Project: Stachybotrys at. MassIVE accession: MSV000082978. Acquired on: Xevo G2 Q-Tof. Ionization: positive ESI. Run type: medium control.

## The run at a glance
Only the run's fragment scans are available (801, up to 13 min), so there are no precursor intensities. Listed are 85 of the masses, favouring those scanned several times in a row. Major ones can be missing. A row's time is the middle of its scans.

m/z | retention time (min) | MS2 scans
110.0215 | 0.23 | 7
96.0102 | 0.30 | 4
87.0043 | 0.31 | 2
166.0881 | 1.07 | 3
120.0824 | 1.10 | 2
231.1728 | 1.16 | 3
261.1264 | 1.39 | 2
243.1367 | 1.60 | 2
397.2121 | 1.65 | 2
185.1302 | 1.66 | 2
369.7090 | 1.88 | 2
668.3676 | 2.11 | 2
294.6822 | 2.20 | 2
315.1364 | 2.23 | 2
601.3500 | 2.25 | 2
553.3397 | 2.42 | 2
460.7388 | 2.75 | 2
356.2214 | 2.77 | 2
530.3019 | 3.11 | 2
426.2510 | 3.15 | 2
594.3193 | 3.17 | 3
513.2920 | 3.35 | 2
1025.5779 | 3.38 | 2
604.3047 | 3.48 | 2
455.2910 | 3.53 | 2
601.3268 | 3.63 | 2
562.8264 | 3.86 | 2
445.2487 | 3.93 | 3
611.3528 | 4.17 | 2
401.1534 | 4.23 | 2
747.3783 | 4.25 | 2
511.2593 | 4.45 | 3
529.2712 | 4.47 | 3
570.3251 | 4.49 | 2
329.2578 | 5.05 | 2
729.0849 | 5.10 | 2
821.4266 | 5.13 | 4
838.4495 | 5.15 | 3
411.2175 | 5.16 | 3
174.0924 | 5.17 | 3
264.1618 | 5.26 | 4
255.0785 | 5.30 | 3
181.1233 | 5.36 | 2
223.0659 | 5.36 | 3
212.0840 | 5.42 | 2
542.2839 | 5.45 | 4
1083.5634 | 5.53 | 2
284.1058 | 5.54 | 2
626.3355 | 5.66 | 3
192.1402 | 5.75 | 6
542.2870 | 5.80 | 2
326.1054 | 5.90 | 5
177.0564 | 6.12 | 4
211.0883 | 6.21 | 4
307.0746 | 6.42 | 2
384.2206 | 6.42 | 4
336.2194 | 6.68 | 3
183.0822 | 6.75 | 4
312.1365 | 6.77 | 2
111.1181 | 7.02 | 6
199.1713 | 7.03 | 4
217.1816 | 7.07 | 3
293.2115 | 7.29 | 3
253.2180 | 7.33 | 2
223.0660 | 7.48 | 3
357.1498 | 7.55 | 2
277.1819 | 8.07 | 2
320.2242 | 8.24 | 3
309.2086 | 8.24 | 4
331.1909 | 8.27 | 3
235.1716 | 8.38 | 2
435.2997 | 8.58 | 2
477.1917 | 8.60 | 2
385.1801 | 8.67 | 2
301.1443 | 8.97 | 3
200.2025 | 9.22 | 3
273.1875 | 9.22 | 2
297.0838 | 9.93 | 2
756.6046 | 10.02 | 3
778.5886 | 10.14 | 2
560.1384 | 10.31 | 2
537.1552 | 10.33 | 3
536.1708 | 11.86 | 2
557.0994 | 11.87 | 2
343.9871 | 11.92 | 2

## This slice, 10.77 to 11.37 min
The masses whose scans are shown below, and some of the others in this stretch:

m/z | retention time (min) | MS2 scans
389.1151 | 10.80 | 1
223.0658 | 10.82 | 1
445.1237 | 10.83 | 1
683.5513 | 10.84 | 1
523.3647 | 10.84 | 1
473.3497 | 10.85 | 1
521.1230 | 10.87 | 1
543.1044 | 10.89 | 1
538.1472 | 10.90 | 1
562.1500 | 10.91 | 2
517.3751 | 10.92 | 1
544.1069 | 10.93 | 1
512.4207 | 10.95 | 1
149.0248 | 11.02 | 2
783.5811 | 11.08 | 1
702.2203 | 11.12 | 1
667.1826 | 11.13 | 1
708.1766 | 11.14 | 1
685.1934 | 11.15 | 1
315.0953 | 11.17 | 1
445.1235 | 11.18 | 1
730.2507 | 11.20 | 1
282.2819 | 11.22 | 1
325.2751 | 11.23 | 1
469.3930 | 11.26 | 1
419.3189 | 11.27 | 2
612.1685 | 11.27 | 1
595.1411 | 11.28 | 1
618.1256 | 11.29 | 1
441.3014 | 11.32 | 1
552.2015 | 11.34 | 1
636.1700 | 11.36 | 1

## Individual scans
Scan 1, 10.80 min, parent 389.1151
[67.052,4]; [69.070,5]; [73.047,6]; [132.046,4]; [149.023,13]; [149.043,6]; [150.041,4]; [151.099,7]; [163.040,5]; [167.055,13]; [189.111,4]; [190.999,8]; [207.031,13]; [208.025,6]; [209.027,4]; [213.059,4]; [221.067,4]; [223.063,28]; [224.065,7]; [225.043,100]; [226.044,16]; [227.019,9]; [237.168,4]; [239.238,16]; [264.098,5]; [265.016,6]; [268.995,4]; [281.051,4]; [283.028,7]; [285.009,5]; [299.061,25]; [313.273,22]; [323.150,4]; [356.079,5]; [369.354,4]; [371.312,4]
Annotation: Likely siloxane background ion.

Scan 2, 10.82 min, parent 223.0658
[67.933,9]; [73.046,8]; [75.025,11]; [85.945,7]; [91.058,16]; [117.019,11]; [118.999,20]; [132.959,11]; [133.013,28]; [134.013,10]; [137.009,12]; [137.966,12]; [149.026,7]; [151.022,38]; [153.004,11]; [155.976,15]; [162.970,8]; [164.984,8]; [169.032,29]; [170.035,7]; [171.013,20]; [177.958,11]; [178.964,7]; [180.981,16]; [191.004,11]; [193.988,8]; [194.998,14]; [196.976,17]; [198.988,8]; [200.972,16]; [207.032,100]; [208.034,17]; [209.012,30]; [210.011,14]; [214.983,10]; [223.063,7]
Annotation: Best ion formula, uncertain: C9H19S3+. This scan alone may not settle the call. Some main peaks are unassigned, so the spectrum may be mixed.

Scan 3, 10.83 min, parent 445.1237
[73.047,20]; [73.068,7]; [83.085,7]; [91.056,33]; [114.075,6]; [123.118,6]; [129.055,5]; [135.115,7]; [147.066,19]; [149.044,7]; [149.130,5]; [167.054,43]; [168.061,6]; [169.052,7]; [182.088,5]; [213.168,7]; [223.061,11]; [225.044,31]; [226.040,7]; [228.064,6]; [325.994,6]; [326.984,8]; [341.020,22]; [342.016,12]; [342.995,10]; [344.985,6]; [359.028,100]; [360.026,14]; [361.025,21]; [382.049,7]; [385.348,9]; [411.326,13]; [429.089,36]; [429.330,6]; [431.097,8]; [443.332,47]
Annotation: Likely siloxane background ion.

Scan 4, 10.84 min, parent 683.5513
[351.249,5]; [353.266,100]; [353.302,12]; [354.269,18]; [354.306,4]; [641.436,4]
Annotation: Composition C38H76NaO8+; not identified further.
Assigned peaks:
  351.249 = C19H36NaO4+

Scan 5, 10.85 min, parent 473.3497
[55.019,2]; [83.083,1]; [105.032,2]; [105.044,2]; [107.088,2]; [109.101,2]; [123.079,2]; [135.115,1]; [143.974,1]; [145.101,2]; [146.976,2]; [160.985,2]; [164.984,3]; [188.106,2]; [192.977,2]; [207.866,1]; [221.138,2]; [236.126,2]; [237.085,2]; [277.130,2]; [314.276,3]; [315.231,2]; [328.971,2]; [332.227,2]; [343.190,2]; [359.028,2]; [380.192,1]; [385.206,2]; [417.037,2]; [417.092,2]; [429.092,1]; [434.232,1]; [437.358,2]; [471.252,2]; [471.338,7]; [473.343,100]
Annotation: Best ion formula, uncertain: C24H50NaO7+. Another ion of the same compound would help confirm this.

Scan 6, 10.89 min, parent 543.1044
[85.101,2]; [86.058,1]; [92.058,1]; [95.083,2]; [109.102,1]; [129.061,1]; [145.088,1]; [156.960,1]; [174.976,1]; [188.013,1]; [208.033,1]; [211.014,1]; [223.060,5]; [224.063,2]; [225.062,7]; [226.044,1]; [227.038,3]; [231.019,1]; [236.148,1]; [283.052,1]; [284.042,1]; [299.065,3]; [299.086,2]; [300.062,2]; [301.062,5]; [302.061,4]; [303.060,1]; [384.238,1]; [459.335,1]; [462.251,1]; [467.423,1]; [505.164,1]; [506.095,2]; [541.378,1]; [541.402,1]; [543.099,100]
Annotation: Small ions: 109.102 C8H13+, 85.101 C6H13+.

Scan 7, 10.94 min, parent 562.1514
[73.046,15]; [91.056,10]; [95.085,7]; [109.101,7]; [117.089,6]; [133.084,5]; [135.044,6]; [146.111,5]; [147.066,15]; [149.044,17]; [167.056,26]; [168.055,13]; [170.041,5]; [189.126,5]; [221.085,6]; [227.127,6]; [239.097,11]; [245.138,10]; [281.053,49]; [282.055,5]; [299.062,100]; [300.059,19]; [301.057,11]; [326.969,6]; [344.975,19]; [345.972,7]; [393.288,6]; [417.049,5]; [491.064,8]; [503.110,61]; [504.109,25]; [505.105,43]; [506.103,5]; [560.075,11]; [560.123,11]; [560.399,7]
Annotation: Small ions: 109.101 C8H13+, 95.085 C7H11+.

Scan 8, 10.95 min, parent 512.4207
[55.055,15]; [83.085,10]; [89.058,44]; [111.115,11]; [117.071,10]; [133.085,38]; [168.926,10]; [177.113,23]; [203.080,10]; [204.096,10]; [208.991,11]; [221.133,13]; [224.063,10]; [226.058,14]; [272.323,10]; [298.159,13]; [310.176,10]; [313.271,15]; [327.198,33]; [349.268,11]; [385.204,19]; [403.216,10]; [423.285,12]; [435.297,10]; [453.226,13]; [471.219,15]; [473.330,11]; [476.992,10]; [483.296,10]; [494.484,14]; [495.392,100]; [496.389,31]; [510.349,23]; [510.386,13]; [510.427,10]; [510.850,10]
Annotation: Composition C26H58NO8+; not identified further. This scan alone may not settle the call.

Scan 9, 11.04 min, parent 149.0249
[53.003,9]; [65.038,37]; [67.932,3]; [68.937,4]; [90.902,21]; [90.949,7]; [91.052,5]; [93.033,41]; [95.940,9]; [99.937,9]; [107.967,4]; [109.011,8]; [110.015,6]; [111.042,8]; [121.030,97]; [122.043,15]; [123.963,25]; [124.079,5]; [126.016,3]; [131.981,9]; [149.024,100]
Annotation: Composition C8H5O3+; not identified further.

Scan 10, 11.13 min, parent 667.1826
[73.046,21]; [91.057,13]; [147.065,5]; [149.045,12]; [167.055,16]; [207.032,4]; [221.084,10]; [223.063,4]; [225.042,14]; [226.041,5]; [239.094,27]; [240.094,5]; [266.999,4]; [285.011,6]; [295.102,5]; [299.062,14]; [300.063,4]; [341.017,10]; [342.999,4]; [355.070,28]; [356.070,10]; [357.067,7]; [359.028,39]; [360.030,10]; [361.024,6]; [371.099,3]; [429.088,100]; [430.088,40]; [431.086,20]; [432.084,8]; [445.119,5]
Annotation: Likely siloxane background ion.

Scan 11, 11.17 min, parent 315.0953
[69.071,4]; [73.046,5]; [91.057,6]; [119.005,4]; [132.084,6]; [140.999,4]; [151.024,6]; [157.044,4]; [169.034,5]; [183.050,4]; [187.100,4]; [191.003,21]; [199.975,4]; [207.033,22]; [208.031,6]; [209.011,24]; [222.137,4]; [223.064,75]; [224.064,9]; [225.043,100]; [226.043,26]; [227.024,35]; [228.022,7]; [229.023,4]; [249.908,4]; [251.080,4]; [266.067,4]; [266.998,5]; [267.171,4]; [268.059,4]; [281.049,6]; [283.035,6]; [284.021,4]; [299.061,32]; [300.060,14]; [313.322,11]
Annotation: Likely siloxane background ion.

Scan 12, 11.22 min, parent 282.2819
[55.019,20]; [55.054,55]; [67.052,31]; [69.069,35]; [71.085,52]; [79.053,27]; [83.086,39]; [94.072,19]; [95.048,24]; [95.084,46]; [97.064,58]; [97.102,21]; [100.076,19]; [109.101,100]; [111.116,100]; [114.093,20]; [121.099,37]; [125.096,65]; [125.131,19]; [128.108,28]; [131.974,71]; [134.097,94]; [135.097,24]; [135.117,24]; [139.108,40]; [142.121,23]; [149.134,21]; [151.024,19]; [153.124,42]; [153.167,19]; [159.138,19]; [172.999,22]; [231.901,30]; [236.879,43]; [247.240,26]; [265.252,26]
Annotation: Precursor loses NH3 to 265.252. Candidate ion formulas, none certain: C18H36NO+, score 0.69. The first would be C18H35NO as [M+H]+. If C18H36NO+: fragments: 265.252 C18H33O+, 247.240 C18H31+, 135.117 C10H15+, 128.108 C7H14NO+, 125.096 C8H13O+, 111.116 C8H15+, 109.101 C8H13+, 100.076 C5H10NO+, 97.102 C7H13+, 97.064 C6H9O+, 95.048 C6H7O+, 83.086 C6H11+, 79.053 C6H7+, 71.085 C5H11+, 69.069 C5H9+, 55.054 C4H7+.

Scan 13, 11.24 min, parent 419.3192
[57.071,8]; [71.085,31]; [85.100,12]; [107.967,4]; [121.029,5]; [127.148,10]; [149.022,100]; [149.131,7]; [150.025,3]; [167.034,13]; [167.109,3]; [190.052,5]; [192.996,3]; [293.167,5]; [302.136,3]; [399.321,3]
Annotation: Composition C26H43O4+; not identified further. This scan alone may not settle the call. Some main peaks are unassigned, so the spectrum may be mixed.

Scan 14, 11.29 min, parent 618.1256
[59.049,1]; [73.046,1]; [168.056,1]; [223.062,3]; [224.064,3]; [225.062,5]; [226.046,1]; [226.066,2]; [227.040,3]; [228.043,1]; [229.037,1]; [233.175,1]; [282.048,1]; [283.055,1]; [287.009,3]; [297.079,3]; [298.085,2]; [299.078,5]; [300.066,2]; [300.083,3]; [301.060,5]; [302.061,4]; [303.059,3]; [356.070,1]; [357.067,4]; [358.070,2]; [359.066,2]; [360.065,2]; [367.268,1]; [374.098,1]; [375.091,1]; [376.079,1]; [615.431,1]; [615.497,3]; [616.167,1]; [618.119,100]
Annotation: Small ions: 59.049 C3H7O+.

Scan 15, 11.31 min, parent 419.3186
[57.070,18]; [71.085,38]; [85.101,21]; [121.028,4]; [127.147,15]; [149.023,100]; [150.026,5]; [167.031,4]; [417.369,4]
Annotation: Ion C26H43O4+; neutral C26H42O4, RDBE 6; structure open.
Assigned peaks:
  57.070 = C4H9+
  71.085 = C5H11+
  85.101 = C6H13+
  121.028 = C7H5O2+
  127.147 = C9H19+
  149.023 = C8H5O3+

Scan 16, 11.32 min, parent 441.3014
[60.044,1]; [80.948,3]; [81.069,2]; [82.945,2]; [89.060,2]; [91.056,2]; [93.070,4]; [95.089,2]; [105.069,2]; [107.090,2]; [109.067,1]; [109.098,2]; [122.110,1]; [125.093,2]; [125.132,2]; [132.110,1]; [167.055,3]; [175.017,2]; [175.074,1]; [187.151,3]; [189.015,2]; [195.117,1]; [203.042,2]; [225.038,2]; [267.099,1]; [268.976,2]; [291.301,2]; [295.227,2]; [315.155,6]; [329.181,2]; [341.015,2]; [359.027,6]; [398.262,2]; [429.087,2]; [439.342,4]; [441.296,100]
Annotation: Best ion formula, uncertain: C26H42NaO4+.

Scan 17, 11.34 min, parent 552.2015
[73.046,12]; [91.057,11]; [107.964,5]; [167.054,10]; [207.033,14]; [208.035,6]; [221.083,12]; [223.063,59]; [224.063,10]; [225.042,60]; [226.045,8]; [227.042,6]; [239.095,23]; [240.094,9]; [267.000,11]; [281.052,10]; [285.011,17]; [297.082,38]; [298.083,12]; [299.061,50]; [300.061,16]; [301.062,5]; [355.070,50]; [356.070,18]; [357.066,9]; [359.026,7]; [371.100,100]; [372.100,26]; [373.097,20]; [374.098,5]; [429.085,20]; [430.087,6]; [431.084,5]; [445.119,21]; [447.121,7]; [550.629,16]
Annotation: Likely siloxane background ion.

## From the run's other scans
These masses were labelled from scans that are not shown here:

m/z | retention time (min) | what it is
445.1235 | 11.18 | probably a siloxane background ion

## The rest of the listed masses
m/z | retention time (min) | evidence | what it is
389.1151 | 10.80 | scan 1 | probably a siloxane background ion
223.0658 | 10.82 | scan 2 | tentatively C9H19S3+ (the spectrum may be mixed)
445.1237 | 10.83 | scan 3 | probably a siloxane background ion
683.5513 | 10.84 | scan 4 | C38H76NaO8+
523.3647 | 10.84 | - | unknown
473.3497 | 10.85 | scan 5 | tentatively C24H50NaO7+
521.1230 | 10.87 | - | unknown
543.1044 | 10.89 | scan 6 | unknown
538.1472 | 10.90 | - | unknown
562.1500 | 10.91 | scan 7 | unknown
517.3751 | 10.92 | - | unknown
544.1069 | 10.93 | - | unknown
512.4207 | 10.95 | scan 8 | probably C26H58NO8+
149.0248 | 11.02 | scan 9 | probably C8H5O3+
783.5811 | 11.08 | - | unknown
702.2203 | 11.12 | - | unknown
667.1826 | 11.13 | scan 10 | probably a siloxane background ion
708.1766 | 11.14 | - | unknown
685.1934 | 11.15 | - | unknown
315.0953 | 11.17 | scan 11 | probably a siloxane background ion
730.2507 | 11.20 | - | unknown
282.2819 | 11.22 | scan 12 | unknown
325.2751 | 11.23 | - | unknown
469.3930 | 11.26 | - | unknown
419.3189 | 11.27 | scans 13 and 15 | probably C26H43O4+ (the spectrum may be mixed)
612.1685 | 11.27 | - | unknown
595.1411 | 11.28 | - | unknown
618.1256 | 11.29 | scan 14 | unknown
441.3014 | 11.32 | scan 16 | tentatively C26H42NaO4+
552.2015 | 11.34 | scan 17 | probably a siloxane background ion
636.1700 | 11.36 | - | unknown